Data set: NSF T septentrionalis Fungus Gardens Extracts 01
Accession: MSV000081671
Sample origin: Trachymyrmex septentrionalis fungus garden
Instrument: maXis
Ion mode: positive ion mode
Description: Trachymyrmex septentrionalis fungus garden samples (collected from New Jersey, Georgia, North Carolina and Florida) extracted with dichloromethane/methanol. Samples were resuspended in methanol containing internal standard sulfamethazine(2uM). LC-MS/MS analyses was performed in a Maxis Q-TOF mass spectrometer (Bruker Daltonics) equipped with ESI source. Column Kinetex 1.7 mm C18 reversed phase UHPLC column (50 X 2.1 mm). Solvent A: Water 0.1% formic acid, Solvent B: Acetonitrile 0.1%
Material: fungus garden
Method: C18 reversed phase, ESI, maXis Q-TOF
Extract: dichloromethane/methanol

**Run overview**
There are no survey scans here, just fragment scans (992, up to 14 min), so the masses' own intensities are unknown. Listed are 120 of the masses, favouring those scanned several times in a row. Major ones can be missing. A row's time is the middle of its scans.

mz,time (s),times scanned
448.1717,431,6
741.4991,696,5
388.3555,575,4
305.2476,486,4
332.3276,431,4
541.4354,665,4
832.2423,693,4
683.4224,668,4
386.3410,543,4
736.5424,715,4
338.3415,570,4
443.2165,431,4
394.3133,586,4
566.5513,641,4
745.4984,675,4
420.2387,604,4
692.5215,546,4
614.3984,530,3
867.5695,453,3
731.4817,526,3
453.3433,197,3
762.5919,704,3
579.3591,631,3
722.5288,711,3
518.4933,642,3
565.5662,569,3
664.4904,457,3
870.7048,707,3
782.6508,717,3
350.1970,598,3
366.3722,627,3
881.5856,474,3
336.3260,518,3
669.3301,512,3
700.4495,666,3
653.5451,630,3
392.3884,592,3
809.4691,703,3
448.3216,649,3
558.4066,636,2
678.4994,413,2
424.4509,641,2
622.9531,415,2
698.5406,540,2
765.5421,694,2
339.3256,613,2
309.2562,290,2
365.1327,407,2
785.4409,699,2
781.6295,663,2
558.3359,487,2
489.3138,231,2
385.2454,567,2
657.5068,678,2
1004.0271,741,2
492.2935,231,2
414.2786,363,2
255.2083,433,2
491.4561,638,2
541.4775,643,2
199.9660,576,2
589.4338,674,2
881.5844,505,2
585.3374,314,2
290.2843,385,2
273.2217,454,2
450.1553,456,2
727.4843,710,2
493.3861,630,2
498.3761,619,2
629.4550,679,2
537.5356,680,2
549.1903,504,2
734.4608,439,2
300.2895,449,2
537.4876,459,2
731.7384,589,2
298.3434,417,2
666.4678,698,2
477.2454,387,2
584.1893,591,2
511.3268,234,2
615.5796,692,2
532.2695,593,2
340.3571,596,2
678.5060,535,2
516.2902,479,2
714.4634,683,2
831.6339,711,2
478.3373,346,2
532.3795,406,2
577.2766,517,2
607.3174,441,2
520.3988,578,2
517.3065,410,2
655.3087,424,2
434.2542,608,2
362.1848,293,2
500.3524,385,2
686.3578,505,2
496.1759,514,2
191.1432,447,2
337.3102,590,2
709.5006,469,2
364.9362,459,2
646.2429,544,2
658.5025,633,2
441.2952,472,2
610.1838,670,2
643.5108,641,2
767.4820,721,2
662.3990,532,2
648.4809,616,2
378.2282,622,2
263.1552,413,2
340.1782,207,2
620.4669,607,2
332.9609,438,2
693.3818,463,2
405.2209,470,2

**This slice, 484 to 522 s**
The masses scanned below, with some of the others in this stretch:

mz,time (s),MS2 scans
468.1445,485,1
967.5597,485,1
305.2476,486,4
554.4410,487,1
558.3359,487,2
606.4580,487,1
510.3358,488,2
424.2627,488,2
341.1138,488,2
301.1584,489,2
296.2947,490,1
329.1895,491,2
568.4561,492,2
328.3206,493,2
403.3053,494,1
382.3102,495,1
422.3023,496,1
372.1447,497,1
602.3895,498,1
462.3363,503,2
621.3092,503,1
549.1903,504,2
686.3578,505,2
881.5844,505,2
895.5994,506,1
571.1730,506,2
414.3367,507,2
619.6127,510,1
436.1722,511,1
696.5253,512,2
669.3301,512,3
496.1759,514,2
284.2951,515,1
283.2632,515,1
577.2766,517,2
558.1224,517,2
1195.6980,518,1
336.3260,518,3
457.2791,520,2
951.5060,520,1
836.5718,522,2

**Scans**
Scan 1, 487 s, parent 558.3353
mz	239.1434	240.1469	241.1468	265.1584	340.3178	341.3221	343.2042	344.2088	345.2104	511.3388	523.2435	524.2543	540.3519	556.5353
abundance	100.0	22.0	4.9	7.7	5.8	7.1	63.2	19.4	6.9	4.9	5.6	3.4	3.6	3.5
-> Tentative composition C39H44NO2+. Estimated probability 0.62.
Fragment ions: 239.1434 C17H19O+; 265.1584 C19H21O+; 343.2042 C25H27O+

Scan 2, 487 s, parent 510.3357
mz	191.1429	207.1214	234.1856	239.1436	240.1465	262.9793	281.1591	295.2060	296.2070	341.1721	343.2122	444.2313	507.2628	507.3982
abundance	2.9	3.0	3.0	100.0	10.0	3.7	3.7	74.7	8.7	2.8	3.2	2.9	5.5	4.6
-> Ion C35H44NO2+, likely [M+NH4]+ of C35H40O2; structure open. A better scan would help confirm this. Estimated probability 0.78.
Fragment ions: 239.1436 C17H19O+; 295.2060 C21H27O+

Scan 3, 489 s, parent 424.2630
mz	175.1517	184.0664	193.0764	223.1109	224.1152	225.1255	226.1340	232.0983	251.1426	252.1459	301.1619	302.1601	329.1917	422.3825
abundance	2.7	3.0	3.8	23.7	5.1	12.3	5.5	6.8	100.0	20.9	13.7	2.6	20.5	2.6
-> Ranked ion formulas (unconfirmed): C22H38N3O3S+, score 0.20. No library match.

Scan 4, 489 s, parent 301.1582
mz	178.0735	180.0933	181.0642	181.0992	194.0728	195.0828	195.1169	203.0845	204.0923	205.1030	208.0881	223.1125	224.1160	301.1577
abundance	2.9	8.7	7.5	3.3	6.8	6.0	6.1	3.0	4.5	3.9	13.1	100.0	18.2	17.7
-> Ion C22H21O+, likely [M+H]+ of C22H20O; structure open. Estimated probability 0.88.
Fragment ions: 181.0642 C13H9O+ loss of C9H12; 195.1169 C15H15+ loss of C7H6O; 208.0881 C15H12O+•; 223.1125 C16H15O+ loss of C6H6; 301.1577 precursor

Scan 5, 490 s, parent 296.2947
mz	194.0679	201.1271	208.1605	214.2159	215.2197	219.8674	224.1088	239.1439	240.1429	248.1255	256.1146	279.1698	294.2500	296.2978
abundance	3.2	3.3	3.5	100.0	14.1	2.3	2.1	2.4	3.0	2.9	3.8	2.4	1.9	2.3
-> The ion is C19H38NO+. A better scan would help confirm this. Estimated probability 0.97.
Fragment ions: 214.2159 C13H28NO+ loss of C6H10; 296.2978 precursor
Candidates for C19H37NO [M+H]+, with the chance of each: CCCCCCCCCCCCC(=O)NC1CCCCC1 (in silico) 0.14; not listed 0.86

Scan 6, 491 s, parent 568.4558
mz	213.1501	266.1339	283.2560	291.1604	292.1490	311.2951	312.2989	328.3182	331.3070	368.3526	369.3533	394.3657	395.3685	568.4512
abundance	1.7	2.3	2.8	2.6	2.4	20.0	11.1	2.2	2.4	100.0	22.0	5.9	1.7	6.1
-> Ion C33H62NO6+, likely [M+H]+ of C33H61NO6; structure open. Estimated probability 0.82.
Fragment ions: 311.2951 C20H39O2+; 368.3526 C23H46NO2+; 394.3657 C25H48NO2+ loss of C8H14O4; 568.4512 precursor
Candidates for C33H61NO6 [M+H]+, with the chance of each: CCCCCCCCCCCCCCCCCC(=O)OCCN1C(C)(C)CC(OC(=O)CCC(=O)O)CC1(C)C (in silico) 0.21; not listed 0.79

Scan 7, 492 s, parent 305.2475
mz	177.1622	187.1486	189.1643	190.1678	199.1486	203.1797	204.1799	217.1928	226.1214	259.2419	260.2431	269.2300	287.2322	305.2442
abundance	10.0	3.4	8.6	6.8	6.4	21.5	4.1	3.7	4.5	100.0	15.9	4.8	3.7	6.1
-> Ion C20H33O2+, likely [M+H]+ of C20H32O2; structure open. A better scan would help confirm this. Estimated probability 0.71.
Fragment ions: 189.1643 C14H21+ loss of C6H12O2; 203.1797 C15H23+ loss of C5H10O2; 259.2419 C19H31+ loss of CH2O2; 305.2442 precursor
Candidates for C20H32O2 [M+H]+, with the chance of each: 8(14)-Abietenic acid, CC(C)C1C=C2CCC3C(C)(C(=O)O)CCCC3(C)C2CC1 0.16; CCC1(C)C=C2CCC3C(C)(C(=O)O)CCCC3(C)C2CC1 0.04; 8-Abietenic acid, CC(C)C1CCC2=C(CCC3C(C)(C(=O)O)CCCC23C)C1 0.04; not listed 0.76

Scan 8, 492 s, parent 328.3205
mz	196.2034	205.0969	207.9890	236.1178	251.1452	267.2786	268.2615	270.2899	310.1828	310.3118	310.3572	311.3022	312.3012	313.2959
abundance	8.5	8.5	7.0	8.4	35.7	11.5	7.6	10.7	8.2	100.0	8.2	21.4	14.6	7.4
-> The ion is C20H42NO2+.

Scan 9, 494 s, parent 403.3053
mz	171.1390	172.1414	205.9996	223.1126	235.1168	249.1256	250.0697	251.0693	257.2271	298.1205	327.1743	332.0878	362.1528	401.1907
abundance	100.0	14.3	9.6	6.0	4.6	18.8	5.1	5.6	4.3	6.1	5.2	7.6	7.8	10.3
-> Tentative composition C22H43O6+. A better scan would help confirm this.

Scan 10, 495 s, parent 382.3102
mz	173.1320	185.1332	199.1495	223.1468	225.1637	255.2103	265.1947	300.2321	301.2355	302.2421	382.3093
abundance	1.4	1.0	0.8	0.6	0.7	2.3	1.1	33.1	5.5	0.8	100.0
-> Tentatively CC(C)c1ccc2c(c1)CCC1C(C)(C(=O)NC3CCCCC3)CCCC21C or a related isomer (C26H39NO, [M+H]+). Estimated probability 0.51. Likely class: Prenol lipids.
Fragment ions: 173.1320 C13H17+; 255.2103 C19H27+ loss of C7H13NO; 300.2321 C20H30NO+ loss of C6H10; 382.3093 precursor
Candidates for C26H39NO [M+H]+, with the chance of each: CC(C)c1ccc2c(c1)CCC1C(C)(C(=O)NC3CCCCC3)CCCC21C 0.42; C=C1CC23CCC4C(C)(C(=O)NC5CCCCC5)CCCC4(C)C2=CCC1C3 0.17; not listed 0.41

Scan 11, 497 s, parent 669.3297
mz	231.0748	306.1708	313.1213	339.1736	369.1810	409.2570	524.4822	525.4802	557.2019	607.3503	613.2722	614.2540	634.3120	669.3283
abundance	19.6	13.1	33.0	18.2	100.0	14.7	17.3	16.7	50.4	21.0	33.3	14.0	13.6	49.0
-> Tentative composition C34H55O9P2+. This ion alone may not settle the call.

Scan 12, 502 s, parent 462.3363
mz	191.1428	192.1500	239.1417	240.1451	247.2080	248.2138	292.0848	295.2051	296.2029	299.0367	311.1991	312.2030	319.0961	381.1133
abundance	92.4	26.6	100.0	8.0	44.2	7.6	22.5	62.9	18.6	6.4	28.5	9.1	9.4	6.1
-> Ion C31H44NO2+, likely [M+NH4]+ of C31H40O2; structure open. Estimated probability 0.83.
Fragment ions: 191.1428 C13H19O+; 192.1500 C13H20O+•; 239.1417 C17H19O+; 295.2051 C21H27O+ loss of C10H17NO; 311.1991 C21H27O2+ loss of C10H17N

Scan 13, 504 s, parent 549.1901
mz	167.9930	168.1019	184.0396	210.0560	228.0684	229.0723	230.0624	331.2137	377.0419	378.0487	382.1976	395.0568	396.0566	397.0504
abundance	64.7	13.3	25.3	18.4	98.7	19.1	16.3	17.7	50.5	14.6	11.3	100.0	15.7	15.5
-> Tentative composition C27H37N2O4S3+. Estimated probability 0.58.
Fragment ions: 167.9930 C7H6NS2+; 168.1019 C9H14NO2+; 184.0396 C11H6NO2+; 228.0684 C10H14NO3S+; 230.0624 C13H12NOS+; 395.0568 C17H19N2O3S3+ loss of C10H18O

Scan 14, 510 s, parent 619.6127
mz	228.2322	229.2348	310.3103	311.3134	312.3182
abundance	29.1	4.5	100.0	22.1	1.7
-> Tentative composition C40H79N2O2+. Estimated probability 0.77.
Fragment ions: 228.2322 C14H30NO+; 310.3103 C20H40NO+

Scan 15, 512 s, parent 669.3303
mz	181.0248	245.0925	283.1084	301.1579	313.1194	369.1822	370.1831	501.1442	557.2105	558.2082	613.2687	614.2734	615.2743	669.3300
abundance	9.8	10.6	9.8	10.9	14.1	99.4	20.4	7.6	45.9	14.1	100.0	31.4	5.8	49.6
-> Tentative composition C34H55O9P2+. This ion alone may not settle the call. Estimated probability 0.57.
Fragment ions: 245.0925 C11H18O4P+; 283.1084 C14H20O4P+; 301.1579 C22H21O+; 313.1194 C15H22O5P+; 369.1822 C19H30O5P+; 501.1442 C22H31O9P2+ loss of C12H24; 613.2687 C30H47O9P2+ loss of C4H8; 669.3300 precursor

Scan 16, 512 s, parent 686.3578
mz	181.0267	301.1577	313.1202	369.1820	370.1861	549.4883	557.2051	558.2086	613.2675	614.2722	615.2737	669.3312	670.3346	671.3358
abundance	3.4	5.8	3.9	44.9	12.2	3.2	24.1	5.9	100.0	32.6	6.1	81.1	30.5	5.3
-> Ion C34H58NO9P2+, likely [M+NH4]+ of C34H54O9P2; structure open. A better scan would help confirm this. Estimated probability 0.74.
Fragment ions: 301.1577 C22H21O+; 369.1820 C19H30O5P+; 557.2051 C26H39O9P2+ loss of C8H19N; 613.2675 C30H47O9P2+ loss of C4H11N; 669.3312 C34H55O9P2+ loss of NH3

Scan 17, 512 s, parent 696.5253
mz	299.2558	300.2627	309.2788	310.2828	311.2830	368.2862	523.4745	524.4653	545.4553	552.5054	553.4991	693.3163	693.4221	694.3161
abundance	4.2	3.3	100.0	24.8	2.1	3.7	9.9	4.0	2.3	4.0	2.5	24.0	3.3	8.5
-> Likely CCCCCCCCC=CCCCCCCCC(=O)OCCOCCOCCOCCOCCOCCOCCOCCOCCO or a close isomer (C36H70O11, [M+NH4]+). Estimated probability 0.72.
Fragment ions: 309.2788 C20H37O2+

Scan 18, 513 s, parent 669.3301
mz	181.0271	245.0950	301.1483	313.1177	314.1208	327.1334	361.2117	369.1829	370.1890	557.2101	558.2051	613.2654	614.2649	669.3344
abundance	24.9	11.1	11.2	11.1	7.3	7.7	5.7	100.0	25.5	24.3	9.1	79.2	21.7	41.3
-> Tentative composition C34H55O9P2+. This ion alone may not settle the call. Estimated probability 0.52.
Fragment ions: 245.0950 C18H13O+; 369.1829 C19H30O5P+; 613.2654 C30H47O9P2+ loss of C4H8; 669.3344 precursor

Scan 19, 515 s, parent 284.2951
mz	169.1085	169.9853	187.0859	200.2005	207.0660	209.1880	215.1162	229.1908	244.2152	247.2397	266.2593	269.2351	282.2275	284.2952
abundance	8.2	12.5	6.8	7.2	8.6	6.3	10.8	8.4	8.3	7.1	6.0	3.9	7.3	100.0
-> The ion is C18H38NO+. A better scan would help confirm this.

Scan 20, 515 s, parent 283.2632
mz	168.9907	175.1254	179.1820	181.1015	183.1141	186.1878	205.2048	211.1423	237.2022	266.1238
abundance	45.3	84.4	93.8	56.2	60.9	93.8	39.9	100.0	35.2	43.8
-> Tentative composition C18H35O2+. A better scan would help confirm this. Much of the strong signal is not assigned to this ion.

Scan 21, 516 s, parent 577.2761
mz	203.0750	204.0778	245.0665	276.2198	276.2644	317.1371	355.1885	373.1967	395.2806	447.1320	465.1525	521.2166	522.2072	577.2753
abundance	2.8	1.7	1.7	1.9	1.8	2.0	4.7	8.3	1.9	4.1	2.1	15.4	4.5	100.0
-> Tentative composition C32H42NaO8+. Estimated probability 0.85.
Fragment ions: 204.0778 C12H12O3+•; 245.0665 C10H13O7+; 373.1967 C20H30NaO5+; 465.1525 C24H26NaO8+ loss of C8H16; 521.2166 C28H34NaO8+ loss of C4H8; 577.2753 precursor
Candidates for C32H42O8 [M+Na]+, with the chance of each: Acrovestone, COc1c(CC=C(C)C)c(O)c(C(CC(C)C)c2c(O)c(CC=C(C)C)c(O)c(C(C)=O)c2O)c(O)c1C(C)=O 0.23; not listed 0.77

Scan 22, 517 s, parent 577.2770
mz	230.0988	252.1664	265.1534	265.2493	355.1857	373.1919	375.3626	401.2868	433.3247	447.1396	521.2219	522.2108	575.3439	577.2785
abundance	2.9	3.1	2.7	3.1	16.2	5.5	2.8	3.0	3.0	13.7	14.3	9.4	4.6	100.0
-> Tentative composition C32H42NaO8+. A better scan would help confirm this.

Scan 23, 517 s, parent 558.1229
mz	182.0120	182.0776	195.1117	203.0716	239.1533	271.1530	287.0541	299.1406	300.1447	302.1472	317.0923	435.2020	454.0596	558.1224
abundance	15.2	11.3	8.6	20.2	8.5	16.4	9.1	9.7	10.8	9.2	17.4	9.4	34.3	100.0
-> Ranked ion formulas (unconfirmed): C18H30N3O13P2+, score 0.20. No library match.

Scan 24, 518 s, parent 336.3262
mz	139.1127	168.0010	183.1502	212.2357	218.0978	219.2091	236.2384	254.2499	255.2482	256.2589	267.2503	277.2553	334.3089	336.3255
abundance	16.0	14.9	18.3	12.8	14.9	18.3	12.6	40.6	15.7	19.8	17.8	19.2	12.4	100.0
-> The ion is C22H42NO+. A better scan would help confirm this.

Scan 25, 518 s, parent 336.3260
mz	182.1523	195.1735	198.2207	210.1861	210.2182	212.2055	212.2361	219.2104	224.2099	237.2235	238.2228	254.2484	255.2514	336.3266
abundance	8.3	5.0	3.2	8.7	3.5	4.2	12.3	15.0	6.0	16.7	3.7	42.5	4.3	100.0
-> The ion is C22H42NO+. A better scan would help confirm this. Estimated probability 0.91.
Fragment ions: 195.1735 C13H23O+ loss of C9H19N; 198.2207 C13H28N+ loss of C9H14O; 210.1861 C13H24NO+ loss of C9H18; 212.2361 C14H30N+ loss of C8H12O; 219.2104 C16H27+ loss of C6H15NO; 254.2484 C16H32NO+ loss of C6H10; 336.3266 precursor

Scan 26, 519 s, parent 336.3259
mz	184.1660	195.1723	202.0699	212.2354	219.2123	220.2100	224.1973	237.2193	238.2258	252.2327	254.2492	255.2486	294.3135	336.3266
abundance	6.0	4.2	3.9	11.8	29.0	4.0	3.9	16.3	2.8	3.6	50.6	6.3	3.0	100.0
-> The ion is C22H42NO+. A better scan would help confirm this.

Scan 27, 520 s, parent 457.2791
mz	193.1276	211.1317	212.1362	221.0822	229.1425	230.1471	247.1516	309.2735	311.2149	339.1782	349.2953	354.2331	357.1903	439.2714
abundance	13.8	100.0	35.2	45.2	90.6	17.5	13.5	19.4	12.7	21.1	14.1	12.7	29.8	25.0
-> The ion is C24H41O8+.

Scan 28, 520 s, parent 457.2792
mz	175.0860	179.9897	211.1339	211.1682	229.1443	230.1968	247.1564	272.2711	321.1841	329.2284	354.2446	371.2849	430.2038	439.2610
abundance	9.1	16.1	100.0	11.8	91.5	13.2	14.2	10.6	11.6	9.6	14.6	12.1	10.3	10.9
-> Tentative composition C24H41O8+.

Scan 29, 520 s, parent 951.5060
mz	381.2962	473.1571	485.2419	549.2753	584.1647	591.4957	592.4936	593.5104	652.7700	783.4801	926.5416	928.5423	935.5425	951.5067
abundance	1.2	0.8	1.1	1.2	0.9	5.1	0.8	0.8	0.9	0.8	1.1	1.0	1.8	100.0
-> Tentative composition C48H80KO16+. This ion alone may not settle the call.

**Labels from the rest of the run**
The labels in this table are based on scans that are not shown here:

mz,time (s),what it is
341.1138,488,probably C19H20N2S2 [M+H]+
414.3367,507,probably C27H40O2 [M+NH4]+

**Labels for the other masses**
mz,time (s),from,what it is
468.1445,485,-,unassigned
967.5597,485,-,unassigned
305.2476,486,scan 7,probably C20H32O2 [M+H]+
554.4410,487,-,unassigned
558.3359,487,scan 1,tentatively C39H44NO2+
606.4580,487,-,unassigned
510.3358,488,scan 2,probably C35H40O2 [M+NH4]+
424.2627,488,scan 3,unassigned
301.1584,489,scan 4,probably C22H20O [M+H]+
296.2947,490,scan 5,probably C19H38NO+
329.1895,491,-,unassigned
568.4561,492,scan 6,probably C33H61NO6 [M+H]+
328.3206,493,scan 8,probably C20H42NO2+
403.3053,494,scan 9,tentatively C22H43O6+
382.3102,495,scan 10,"tentatively CC(C)c1ccc2c(c1)CCC1C(C)(C(=O)NC3CCCCC3)CCCC21C or an isomer, C26H39NO [M+H]+"
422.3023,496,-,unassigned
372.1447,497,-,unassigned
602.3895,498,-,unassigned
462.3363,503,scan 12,probably C31H40O2 [M+NH4]+
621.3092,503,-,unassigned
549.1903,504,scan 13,tentatively C27H37N2O4S3+
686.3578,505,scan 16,probably C34H54O9P2 [M+NH4]+
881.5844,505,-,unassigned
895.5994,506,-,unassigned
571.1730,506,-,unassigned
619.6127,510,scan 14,tentatively C40H79N2O2+
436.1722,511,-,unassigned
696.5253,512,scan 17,"likely CCCCCCCCC=CCCCCCCCC(=O)OCCOCCOCCOCCOCCOCCOCCOCCOCCO or an isomer, C36H70O11 [M+NH4]+, usually a lab contaminant"
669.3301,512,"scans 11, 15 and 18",tentatively C34H55O9P2+
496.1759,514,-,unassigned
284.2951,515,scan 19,probably C18H38NO+
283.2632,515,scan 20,tentatively C18H35O2+ (the spectrum may be mixed)
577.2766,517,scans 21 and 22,tentatively C32H42NaO8+
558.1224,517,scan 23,unassigned
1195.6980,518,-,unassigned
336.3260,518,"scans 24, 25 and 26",probably C22H42NO+
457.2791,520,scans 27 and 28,probably C24H41O8+
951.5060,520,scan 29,tentatively C48H80KO16+
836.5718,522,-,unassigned